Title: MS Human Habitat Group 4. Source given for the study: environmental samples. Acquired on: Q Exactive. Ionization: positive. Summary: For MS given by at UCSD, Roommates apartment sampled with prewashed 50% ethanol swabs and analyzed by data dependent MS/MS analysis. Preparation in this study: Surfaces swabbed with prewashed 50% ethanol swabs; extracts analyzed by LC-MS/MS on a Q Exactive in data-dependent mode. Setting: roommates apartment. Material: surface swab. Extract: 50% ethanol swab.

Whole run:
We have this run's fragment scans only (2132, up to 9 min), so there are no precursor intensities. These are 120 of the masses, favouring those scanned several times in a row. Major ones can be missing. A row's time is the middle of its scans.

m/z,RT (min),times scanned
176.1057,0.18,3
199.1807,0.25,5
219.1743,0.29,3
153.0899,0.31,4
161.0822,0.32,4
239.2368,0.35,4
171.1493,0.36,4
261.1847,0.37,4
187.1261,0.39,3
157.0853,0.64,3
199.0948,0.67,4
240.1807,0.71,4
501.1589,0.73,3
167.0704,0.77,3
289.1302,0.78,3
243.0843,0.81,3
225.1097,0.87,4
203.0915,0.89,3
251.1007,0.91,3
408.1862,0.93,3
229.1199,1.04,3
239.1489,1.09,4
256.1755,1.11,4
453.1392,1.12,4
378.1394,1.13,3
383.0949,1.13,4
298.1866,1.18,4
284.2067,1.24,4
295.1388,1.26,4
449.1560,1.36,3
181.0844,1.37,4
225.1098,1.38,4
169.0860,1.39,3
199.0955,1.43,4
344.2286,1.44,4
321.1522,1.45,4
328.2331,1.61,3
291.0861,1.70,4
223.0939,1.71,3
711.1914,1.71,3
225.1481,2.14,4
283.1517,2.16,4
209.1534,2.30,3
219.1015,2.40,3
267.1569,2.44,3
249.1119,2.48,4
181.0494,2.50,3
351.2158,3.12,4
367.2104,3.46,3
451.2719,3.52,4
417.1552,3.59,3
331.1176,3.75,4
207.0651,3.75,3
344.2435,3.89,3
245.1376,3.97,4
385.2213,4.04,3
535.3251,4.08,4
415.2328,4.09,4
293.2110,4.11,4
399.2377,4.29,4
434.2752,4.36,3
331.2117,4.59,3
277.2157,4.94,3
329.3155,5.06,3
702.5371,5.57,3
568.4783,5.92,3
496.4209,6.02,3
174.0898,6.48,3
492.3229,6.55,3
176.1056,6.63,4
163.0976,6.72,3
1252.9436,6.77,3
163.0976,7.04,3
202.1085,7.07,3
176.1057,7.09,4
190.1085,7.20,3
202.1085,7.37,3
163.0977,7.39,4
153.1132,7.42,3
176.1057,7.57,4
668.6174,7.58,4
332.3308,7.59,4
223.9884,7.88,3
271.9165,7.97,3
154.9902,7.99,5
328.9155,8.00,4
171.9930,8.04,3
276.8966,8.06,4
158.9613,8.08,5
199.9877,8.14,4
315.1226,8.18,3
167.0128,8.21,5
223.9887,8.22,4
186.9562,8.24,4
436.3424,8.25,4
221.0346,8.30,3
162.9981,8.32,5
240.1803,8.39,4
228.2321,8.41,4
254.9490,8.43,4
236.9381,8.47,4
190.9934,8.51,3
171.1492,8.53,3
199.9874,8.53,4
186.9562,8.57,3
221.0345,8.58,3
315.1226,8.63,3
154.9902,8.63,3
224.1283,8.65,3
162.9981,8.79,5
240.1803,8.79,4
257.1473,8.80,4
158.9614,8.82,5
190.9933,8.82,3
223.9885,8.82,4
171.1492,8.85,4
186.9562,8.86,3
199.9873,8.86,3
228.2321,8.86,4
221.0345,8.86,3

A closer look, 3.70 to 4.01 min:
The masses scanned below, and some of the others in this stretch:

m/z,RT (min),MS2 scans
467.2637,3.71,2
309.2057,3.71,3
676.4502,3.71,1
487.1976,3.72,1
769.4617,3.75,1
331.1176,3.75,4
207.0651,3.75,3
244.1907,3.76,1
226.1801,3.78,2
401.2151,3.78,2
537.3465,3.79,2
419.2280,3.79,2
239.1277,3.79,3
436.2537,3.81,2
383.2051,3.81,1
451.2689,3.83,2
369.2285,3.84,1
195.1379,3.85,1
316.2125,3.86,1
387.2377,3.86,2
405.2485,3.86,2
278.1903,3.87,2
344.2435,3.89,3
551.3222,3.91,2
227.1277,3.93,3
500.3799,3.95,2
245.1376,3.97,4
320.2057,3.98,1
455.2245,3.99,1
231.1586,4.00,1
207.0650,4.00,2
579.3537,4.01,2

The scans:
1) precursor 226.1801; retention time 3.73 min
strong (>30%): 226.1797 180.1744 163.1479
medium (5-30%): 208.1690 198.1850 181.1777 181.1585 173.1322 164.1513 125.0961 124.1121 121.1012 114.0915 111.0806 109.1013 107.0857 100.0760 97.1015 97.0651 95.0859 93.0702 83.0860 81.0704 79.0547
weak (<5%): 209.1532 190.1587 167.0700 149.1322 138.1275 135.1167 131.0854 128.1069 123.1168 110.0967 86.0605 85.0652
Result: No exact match. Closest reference: Brassylic acid, O=C(O)CCCCCCCCCCCC(=O)O ([M+H-H2O]+ 227.1642), shifted by -0.9840 (+HN -O). (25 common, 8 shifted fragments) That gives C13H24NO2+. Most simply O replaced by NH (such as acid to amide), position undetermined. The formula is firmer than the structure.
Fragment ions:
- 79.0547 = C6H7+
- 81.0704 = C6H9+
- 83.0860 = C6H11+
- 85.0652 = C5H9O+
- 93.0702 = C7H9+
- 95.0859 = C7H11+
- 97.0651 = C6H9O+
- 97.1015 = C7H13+
- 100.0760 = C5H10NO+
- 107.0857 = C8H11+
- 109.1013 = C8H13+
- 110.0967 = C7H12N+
- 111.0806 = C7H11O+
- 114.0915 = C6H12NO+
- 121.1012 = C9H13+
- 123.1168 = C9H15+
- 124.1121 = C8H14N+
- 128.1069 = C7H14NO+ (loss of C6H10O)
- 131.0854 = C10H11+
- 135.1167 = C10H15+ (loss of C3H9NO2)
- 138.1275 = C9H16N+ (loss of C4H8O2)
- 149.1322 = C11H17+ (loss of C2H7NO2)
- 163.1479 = C12H19+ (loss of CH5NO2)
- 173.1322 = C13H17+ (loss of 2 H2O + NH3)
- 180.1744 = C12H22N+ (loss of CH2O2)
- 181.1585 = C12H21O+ (loss of CH3NO)
- 190.1587 = C13H20N+ (loss of 2 H2O)
- 208.1690 = C13H22NO+ (loss of H2O)
- 209.1532 = C13H21O2+ (loss of NH3)
- 226.1797 = precursor

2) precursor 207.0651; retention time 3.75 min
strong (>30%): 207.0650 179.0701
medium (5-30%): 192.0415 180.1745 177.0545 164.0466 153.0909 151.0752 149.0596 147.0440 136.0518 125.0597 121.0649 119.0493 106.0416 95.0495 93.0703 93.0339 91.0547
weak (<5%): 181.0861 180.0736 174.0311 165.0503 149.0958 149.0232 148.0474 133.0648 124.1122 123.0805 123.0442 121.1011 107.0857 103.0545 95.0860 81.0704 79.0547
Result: The ion is C11H11O4+. (p = 1.00).
Fragment ions:
- 79.0547 = C6H7+
- 91.0547 = C7H7+
- 93.0339 = C6H5O+
- 93.0703 = C7H9+
- 95.0495 = C6H7O+
- 103.0545 = C8H7+
- 106.0416 = C7H6O+•
- 107.0857 = C8H11+ (loss of C3O4)
- 119.0493 = C8H7O+ (loss of C3H4O3)
- 121.0649 = C8H9O+ (loss of C3H2O3)
- 123.0442 = C7H7O2+ (loss of C4H4O2)
- 123.0805 = C8H11O+ (loss of C3O3)
- 125.0597 = C7H9O2+ (loss of C4H2O2)
- 133.0648 = C9H9O+ (loss of C2H2O3)
- 136.0518 = C8H8O2+•
- 147.0440 = C9H7O2+ (loss of C2H4O2)
- 149.0232 = C8H5O3+ (loss of C3H6O)
- 149.0596 = C9H9O2+ (loss of C2H2O2)
- 151.0752 = C9H11O2+ (loss of C2O2)
- 164.0466 = C9H8O3+•
- 174.0311 = C10H6O3+•
- 177.0545 = C10H9O3+ (loss of CH2O)
- 179.0701 = C10H11O3+ (loss of CO)
- 192.0415 = C10H8O4+•
- 207.0650 = precursor

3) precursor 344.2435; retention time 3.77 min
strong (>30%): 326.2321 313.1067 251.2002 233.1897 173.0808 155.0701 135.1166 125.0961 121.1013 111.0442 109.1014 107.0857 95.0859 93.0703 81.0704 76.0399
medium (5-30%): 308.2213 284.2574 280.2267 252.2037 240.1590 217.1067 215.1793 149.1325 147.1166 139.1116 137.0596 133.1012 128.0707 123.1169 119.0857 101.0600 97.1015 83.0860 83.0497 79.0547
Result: C18H34NO5+; most likely C18H33NO5 as [M+H]+. No structure assigned. (p = 0.94).
Fragment ions:
- 76.0399 = C2H6NO2+
- 79.0547 = C6H7+
- 81.0704 = C6H9+
- 83.0497 = C5H7O+
- 83.0860 = C6H11+
- 93.0703 = C7H9+
- 95.0859 = C7H11+
- 97.1015 = C7H13+
- 101.0600 = C5H9O2+
- 107.0857 = C8H11+
- 109.1014 = C8H13+
- 111.0442 = C6H7O2+
- 119.0857 = C9H11+
- 121.1013 = C9H13+
- 123.1169 = C9H15+
- 128.0707 = C6H10NO2+
- 135.1166 = C10H15+
- 137.0596 = C8H9O2+
- 139.1116 = C9H15O+
- 147.1166 = C11H15+
- 149.1325 = C11H17+
- 155.0701 = C8H11O3+
- 173.0808 = C8H13O4+
- 215.1793 = C16H23+
- 217.1067 = C10H17O5+
- 233.1897 = C16H25O+
- 240.1590 = C13H22NO3+
- 251.2002 = C16H27O2+ (loss of C2H7NO3)
- 280.2267 = C17H30NO2+ (loss of CH2O2 + H2O)
- 308.2213 = C18H30NO3+ (loss of 2 H2O)
- 326.2321 = C18H32NO4+ (loss of H2O)

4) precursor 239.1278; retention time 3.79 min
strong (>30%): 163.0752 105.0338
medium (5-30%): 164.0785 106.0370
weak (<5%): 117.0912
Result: C13H19O4+; most likely C13H18O4 as [M+H]+. No structure assigned. (p = 0.97). Likely class: Benzene and substituted derivatives.
Fragment ions:
- 105.0338 = C7H5O+
- 117.0912 = C6H13O2+
- 163.0752 = C10H11O2+ (loss of C3H8O2)

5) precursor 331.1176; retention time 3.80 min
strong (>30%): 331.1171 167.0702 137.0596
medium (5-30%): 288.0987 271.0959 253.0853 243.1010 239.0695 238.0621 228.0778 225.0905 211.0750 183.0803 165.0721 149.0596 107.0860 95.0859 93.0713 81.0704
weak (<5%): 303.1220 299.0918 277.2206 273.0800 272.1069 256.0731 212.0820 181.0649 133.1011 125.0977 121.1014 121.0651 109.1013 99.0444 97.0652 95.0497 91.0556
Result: C18H19O6+; most likely C18H18O6 as [M+H]+. No structure assigned. (p = 0.81).
Fragment ions:
- 81.0704 = C6H9+
- 95.0497 = C6H7O+
- 95.0859 = C7H11+
- 97.0652 = C6H9O+
- 99.0444 = C5H7O2+
- 107.0860 = C8H11+
- 109.1013 = C8H13+
- 121.0651 = C8H9O+
- 121.1014 = C9H13+
- 137.0596 = C8H9O2+
- 149.0596 = C9H9O2+
- 167.0702 = C9H11O3+
- 181.0649 = C13H9O+
- 183.0803 = C13H11O+
- 211.0750 = C14H11O2+
- 225.0905 = C15H13O2+
- 228.0778 = C14H12O3+•
- 238.0621 = C15H10O3+•
- 239.0695 = C15H11O3+ (loss of C3H8O3)
- 243.1010 = C15H15O3+ (loss of C3H4O3)
- 253.0853 = C16H13O3+ (loss of C2H6O3)
- 256.0731 = C15H12O4+•
- 271.0959 = C16H15O4+ (loss of C2H4O2)
- 288.0987 = C16H16O5+•
- 299.0918 = C17H15O5+ (loss of CH4O)
- 303.1220 = C17H19O5+ (loss of CO)
- 331.1171 = precursor

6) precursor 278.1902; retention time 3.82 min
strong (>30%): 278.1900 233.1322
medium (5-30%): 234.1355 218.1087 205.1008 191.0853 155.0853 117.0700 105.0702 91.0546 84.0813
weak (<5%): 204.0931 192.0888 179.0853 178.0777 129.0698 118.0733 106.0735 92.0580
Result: Amitriptyline, C20H23N, [M+H]+, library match (level 2). SMILES CN(C)CCC=C1c2ccccc2CCc2ccccc21. Class: Benzenoids / Dibenzocycloheptenes.
Fragment ions:
- 84.0813 = C5H10N+
- 91.0546 = C7H7+ benzyl/tropylium
- 105.0702 = C8H9+
- 117.0700 = C9H9+
- 129.0698 = C10H9+
- 155.0853 = C12H11+
- 179.0853 = C14H11+ (loss of C6H13N)
- 191.0853 = C15H11+ (loss of C5H13N)
- 205.1008 = C16H13+ from *C=C1c2ccccc2CCc2ccccc21
- 218.1087 = C17H14+•
- 233.1322 = C18H17+ (loss of C2H7N)
- 278.1900 = precursor

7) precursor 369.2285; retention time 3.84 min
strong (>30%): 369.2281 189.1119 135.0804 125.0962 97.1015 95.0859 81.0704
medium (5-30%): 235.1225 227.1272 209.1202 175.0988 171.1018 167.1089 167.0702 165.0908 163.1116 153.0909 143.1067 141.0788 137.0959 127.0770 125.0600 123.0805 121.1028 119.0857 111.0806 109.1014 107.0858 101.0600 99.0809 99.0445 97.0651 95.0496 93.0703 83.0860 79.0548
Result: The ion is C20H33O6+. (p = 1.00).
Fragment ions:
- 79.0548 = C6H7+
- 81.0704 = C6H9+
- 83.0860 = C6H11+
- 93.0703 = C7H9+
- 95.0496 = C6H7O+
- 95.0859 = C7H11+
- 97.0651 = C6H9O+
- 97.1015 = C7H13+
- 99.0445 = C5H7O2+
- 99.0809 = C6H11O+
- 101.0600 = C5H9O2+
- 107.0858 = C8H11+
- 109.1014 = C8H13+
- 111.0806 = C7H11O+
- 119.0857 = C9H11+
- 123.0805 = C8H11O+
- 125.0600 = C7H9O2+
- 135.0804 = C9H11O+
- 137.0959 = C9H13O+
- 143.1067 = C8H15O2+
- 153.0909 = C9H13O2+
- 163.1116 = C11H15O+
- 165.0908 = C10H13O2+
- 167.0702 = C9H11O3+
- 171.1018 = C9H15O3+
- 189.1119 = C9H17O4+
- 227.1272 = C12H19O4+
- 369.2281 = precursor

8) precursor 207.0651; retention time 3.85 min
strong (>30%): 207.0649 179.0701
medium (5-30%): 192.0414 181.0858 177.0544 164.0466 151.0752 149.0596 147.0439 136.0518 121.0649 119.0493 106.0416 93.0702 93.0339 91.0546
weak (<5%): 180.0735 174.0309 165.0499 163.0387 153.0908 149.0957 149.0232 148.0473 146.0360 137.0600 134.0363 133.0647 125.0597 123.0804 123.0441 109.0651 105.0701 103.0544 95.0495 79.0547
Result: The ion is C11H11O4+. (p = 1.00).
Fragment ions:
- 79.0547 = C6H7+
- 91.0546 = C7H7+
- 93.0339 = C6H5O+
- 93.0702 = C7H9+
- 95.0495 = C6H7O+
- 103.0544 = C8H7+
- 105.0701 = C8H9+
- 106.0416 = C7H6O+•
- 109.0651 = C7H9O+ (loss of C4H2O3)
- 119.0493 = C8H7O+ (loss of C3H4O3)
- 121.0649 = C8H9O+ (loss of C3H2O3)
- 123.0441 = C7H7O2+ (loss of C4H4O2)
- 123.0804 = C8H11O+ (loss of C3O3)
- 125.0597 = C7H9O2+ (loss of C4H2O2)
- 133.0647 = C9H9O+ (loss of C2H2O3)
- 136.0518 = C8H8O2+•
- 137.0600 = C8H9O2+ (loss of C3H2O2)
- 147.0439 = C9H7O2+ (loss of C2H4O2)
- 149.0232 = C8H5O3+ (loss of C3H6O)
- 149.0596 = C9H9O2+ (loss of C2H2O2)
- 151.0752 = C9H11O2+ (loss of C2O2)
- 163.0387 = C9H7O3+ (loss of C2H4O)
- 164.0466 = C9H8O3+•
- 174.0309 = C10H6O3+•
- 177.0544 = C10H9O3+ (loss of CH2O)
- 179.0701 = C10H11O3+ (loss of CO)
- 192.0414 = C10H8O4+•
- 207.0649 = precursor

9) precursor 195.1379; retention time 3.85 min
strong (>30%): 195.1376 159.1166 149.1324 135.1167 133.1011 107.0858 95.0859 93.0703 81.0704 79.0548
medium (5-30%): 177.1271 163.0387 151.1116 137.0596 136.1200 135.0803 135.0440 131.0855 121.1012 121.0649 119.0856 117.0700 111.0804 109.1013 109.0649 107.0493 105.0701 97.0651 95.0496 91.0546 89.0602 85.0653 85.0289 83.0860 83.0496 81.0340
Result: The ion is C12H19O2+. (p = 1.00).
Fragment ions:
- 79.0548 = C6H7+
- 81.0340 = C5H5O+
- 81.0704 = C6H9+
- 83.0496 = C5H7O+
- 83.0860 = C6H11+
- 85.0289 = C4H5O2+
- 85.0653 = C5H9O+
- 91.0546 = C7H7+
- 93.0703 = C7H9+
- 95.0496 = C6H7O+
- 95.0859 = C7H11+
- 97.0651 = C6H9O+ (loss of C6H10O)
- 105.0701 = C8H9+ (loss of C4H10O2)
- 107.0493 = C7H7O+ (loss of C5H12O)
- 107.0858 = C8H11+ (loss of C4H8O2)
- 109.0649 = C7H9O+ (loss of C5H10O)
- 109.1013 = C8H13+ (loss of C4H6O2)
- 111.0804 = C7H11O+ (loss of C5H8O)
- 117.0700 = C9H9+
- 119.0856 = C9H11+ (loss of C3H8O2)
- 121.0649 = C8H9O+ (loss of C4H10O)
- 121.1012 = C9H13+ (loss of C3H6O2)
- 131.0855 = C10H11+
- 135.0803 = C9H11O+ (loss of C3H8O)
- 135.1167 = C10H15+ (loss of C2H4O2)
- 137.0596 = C8H9O2+ (loss of C4H10)
- 149.1324 = C11H17+ (loss of CH2O2)
- 151.1116 = C10H15O+ (loss of C2H4O)
- 159.1166 = C12H15+ (loss of 2 H2O)
- 177.1271 = C12H17O+ (loss of H2O)
- 195.1376 = precursor

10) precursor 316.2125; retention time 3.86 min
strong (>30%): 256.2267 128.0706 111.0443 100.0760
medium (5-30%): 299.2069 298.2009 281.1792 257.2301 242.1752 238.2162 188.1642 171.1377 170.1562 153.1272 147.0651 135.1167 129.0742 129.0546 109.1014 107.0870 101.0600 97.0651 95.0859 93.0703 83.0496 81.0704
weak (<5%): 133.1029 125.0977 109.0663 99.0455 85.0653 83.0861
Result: Tentative composition C16H30NO5+. (p = 0.79).
Fragment ions:
- 81.0704 = C6H9+
- 83.0496 = C5H7O+
- 83.0861 = C6H11+
- 85.0653 = C5H9O+
- 93.0703 = C7H9+
- 95.0859 = C7H11+
- 97.0651 = C6H9O+
- 100.0760 = C5H10NO+
- 101.0600 = C5H9O2+
- 109.1014 = C8H13+
- 111.0443 = C6H7O2+
- 128.0706 = C6H10NO2+
- 129.0546 = C6H9O3+
- 135.1167 = C10H15+
- 147.0651 = C6H11O4+
- 153.1272 = C10H17O+
- 171.1377 = C10H19O2+
- 188.1642 = C10H22NO2+
- 238.2162 = C15H28NO+ (loss of CH2O4)
- 242.1752 = C13H24NO3+ (loss of C3H6O2)
- 298.2009 = C16H28NO4+ (loss of H2O)

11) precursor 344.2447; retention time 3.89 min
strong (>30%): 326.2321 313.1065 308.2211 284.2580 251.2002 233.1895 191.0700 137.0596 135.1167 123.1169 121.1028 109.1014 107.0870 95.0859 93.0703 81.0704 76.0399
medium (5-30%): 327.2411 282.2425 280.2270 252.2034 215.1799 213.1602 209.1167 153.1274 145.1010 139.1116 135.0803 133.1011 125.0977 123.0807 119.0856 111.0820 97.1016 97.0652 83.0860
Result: C18H34NO5+; most likely C18H33NO5 as [M+H]+. No structure assigned. (p = 0.96).
Ranked candidates for C18H33NO5 [M+H]+:
- O=C(O)CNC(=O)CCCCCCCCC(=O)CCCCCCO (in silico) 0.09
- 16-(carboxymethylamino)-16-oxohexadecanoic acid, O=C(O)CCCCCCCCCCCCCCC(=O)NCC(=O)O (in silico) 0.03
- not listed 0.88
Fragment ions:
- 76.0399 = C2H6NO2+
- 81.0704 = C6H9+
- 83.0860 = C6H11+
- 93.0703 = C7H9+
- 95.0859 = C7H11+
- 97.0652 = C6H9O+
- 97.1016 = C7H13+
- 109.1014 = C8H13+
- 119.0856 = C9H11+
- 123.0807 = C8H11O+
- 123.1169 = C9H15+
- 135.0803 = C9H11O+
- 135.1167 = C10H15+
- 137.0596 = C8H9O2+
- 139.1116 = C9H15O+
- 145.1010 = C11H13+
- 153.1274 = C10H17O+
- 215.1799 = C16H23+
- 233.1895 = C16H25O+
- 251.2002 = C16H27O2+ (loss of C2H7NO3)
- 280.2270 = C17H30NO2+ (loss of CH2O2 + H2O)
- 282.2425 = C17H32NO2+ (loss of CH2O3)
- 308.2211 = C18H30NO3+ (loss of 2 H2O)
- 326.2321 = C18H32NO4+ (loss of H2O)

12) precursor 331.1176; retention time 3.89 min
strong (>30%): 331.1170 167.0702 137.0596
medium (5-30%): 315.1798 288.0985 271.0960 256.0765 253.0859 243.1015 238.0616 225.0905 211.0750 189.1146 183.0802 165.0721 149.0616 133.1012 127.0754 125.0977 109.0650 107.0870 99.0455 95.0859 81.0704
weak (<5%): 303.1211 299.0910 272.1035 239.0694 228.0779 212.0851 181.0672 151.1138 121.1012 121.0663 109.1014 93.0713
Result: C18H19O6+; most likely C18H18O6 as [M+H]+. No structure assigned. (p = 0.80).
Fragment ions:
- 81.0704 = C6H9+
- 95.0859 = C7H11+
- 109.0650 = C7H9O+
- 109.1014 = C8H13+
- 121.1012 = C9H13+
- 127.0754 = C7H11O2+
- 137.0596 = C8H9O2+
- 167.0702 = C9H11O3+
- 183.0802 = C13H11O+
- 211.0750 = C14H11O2+
- 225.0905 = C15H13O2+
- 228.0779 = C14H12O3+•
- 243.1015 = C15H15O3+ (loss of C3H4O3)
- 253.0859 = C16H13O3+ (loss of C2H6O3)
- 271.0960 = C16H15O4+ (loss of C2H4O2)
- 272.1035 = C16H16O4+•
- 288.0985 = C16H16O5+•
- 299.0910 = C17H15O5+ (loss of CH4O)
- 331.1170 = precursor

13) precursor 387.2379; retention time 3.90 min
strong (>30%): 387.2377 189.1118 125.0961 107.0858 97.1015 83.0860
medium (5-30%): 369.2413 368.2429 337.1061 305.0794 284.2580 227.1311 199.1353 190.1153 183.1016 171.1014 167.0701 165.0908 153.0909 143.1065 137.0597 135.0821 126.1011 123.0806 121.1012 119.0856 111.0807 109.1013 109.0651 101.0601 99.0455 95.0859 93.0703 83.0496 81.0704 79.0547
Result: The ion is C20H35O7+. (p = 0.97).
Fragment ions:
- 79.0547 = C6H7+
- 81.0704 = C6H9+
- 83.0496 = C5H7O+
- 83.0860 = C6H11+
- 93.0703 = C7H9+
- 95.0859 = C7H11+
- 97.1015 = C7H13+
- 101.0601 = C5H9O2+
- 107.0858 = C8H11+
- 109.0651 = C7H9O+
- 109.1013 = C8H13+
- 111.0807 = C7H11O+
- 119.0856 = C9H11+
- 121.1012 = C9H13+
- 123.0806 = C8H11O+
- 137.0597 = C8H9O2+
- 143.1065 = C8H15O2+
- 153.0909 = C9H13O2+
- 165.0908 = C10H13O2+
- 167.0701 = C9H11O3+
- 171.1014 = C9H15O3+
- 183.1016 = C10H15O3+
- 189.1118 = C9H17O4+
- 387.2377 = precursor

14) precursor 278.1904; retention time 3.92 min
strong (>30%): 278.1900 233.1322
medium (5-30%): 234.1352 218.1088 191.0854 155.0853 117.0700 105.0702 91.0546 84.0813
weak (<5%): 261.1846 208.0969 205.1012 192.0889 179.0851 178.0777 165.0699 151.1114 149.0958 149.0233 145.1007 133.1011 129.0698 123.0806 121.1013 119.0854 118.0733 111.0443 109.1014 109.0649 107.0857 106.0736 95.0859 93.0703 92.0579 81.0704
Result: The ion is C20H24N+. (p = 1.00). Likely class: Dibenzocycloheptenes.
Fragment ions:
- 81.0704 = C6H9+
- 84.0813 = C5H10N+
- 91.0546 = C7H7+
- 93.0703 = C7H9+
- 95.0859 = C7H11+
- 105.0702 = C8H9+
- 107.0857 = C8H11+
- 109.1014 = C8H13+
- 117.0700 = C9H9+
- 119.0854 = C9H11+
- 121.1013 = C9H13+
- 129.0698 = C10H9+
- 145.1007 = C11H13+
- 155.0853 = C12H11+
- 165.0699 = C13H9+
- 179.0851 = C14H11+ (loss of C6H13N)
- 191.0854 = C15H11+ (loss of C5H13N)
- 205.1012 = C16H13+ (loss of C4H11N)
- 218.1088 = C17H14+•
- 233.1322 = C18H17+ (loss of C2H7N)
- 278.1900 = precursor

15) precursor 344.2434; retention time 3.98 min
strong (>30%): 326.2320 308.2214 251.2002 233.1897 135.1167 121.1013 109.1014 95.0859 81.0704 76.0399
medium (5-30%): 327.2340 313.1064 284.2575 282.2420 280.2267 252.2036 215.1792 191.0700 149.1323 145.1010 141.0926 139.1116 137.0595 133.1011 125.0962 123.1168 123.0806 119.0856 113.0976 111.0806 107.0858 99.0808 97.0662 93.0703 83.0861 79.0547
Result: C18H34NO5+; most likely C18H33NO5 as [M+H]+. No structure assigned. (p = 0.98). Likely class: Carboxylic acids and derivatives.
Ranked candidates for C18H33NO5 [M+H]+:
- O=C(O)CNC(=O)CCCCCCCCC(=O)CCCCCCO (in silico) 0.09
- 16-(carboxymethylamino)-16-oxohexadecanoic acid, O=C(O)CCCCCCCCCCCCCCC(=O)NCC(=O)O (in silico) 0.03
- not listed 0.88
Fragment ions:
- 76.0399 = C2H6NO2+
- 79.0547 = C6H7+
- 81.0704 = C6H9+
- 83.0861 = C6H11+
- 93.0703 = C7H9+
- 95.0859 = C7H11+
- 99.0808 = C6H11O+
- 107.0858 = C8H11+
- 109.1014 = C8H13+
- 111.0806 = C7H11O+
- 119.0856 = C9H11+
- 121.1013 = C9H13+
- 123.0806 = C8H11O+
- 123.1168 = C9H15+
- 135.1167 = C10H15+
- 137.0595 = C8H9O2+
- 139.1116 = C9H15O+
- 145.1010 = C11H13+
- 149.1323 = C11H17+
- 215.1792 = C16H23+
- 233.1897 = C16H25O+
- 251.2002 = C16H27O2+ (loss of C2H7NO3)
- 280.2267 = C17H30NO2+ (loss of CH2O2 + H2O)
- 282.2420 = C17H32NO2+ (loss of CH2O3)
- 308.2214 = C18H30NO3+ (loss of 2 H2O)
- 326.2320 = C18H32NO4+ (loss of H2O)

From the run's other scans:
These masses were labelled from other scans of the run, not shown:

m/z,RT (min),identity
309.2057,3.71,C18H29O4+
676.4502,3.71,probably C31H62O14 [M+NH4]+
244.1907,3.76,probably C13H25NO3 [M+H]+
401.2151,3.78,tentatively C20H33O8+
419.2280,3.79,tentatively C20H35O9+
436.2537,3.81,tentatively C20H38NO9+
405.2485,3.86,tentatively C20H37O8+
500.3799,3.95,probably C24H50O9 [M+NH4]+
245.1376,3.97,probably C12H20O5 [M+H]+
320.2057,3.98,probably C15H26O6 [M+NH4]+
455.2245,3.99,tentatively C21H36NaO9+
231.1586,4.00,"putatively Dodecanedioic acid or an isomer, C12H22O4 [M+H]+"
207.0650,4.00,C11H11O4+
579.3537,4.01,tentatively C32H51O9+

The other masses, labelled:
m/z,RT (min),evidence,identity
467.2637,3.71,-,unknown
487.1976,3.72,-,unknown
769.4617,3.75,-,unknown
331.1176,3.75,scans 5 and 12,probably C18H18O6 [M+H]+
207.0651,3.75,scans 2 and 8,C11H11O4+
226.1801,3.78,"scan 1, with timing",probably [M+H-H2O]+ of the molecule that gives 244.1907 (C13H25NO3)
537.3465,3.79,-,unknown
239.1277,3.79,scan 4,probably C13H18O4 [M+H]+
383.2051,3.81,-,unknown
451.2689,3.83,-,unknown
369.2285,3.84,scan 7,C20H33O6+
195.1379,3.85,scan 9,C12H19O2+
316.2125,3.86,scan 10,tentatively C16H30NO5+
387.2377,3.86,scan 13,C20H35O7+
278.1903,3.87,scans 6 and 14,"putatively Amitriptyline, C20H23N [M+H]+"
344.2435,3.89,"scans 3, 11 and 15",probably C18H33NO5 [M+H]+
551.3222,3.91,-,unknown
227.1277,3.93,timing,probably [M+H-H2O]+ of the molecule that gives 245.1376 (C12H20O5)

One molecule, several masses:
- At 3.76 min, 2 masses probably come from one molecule, C13H25NO3: 244.1907 [M+H]+ and 226.1801 [M+H-H2O]+.
- At 3.97 min, 2 masses probably come from one molecule, C12H20O5: 245.1376 [M+H]+ and 227.1277 [M+H-H2O]+.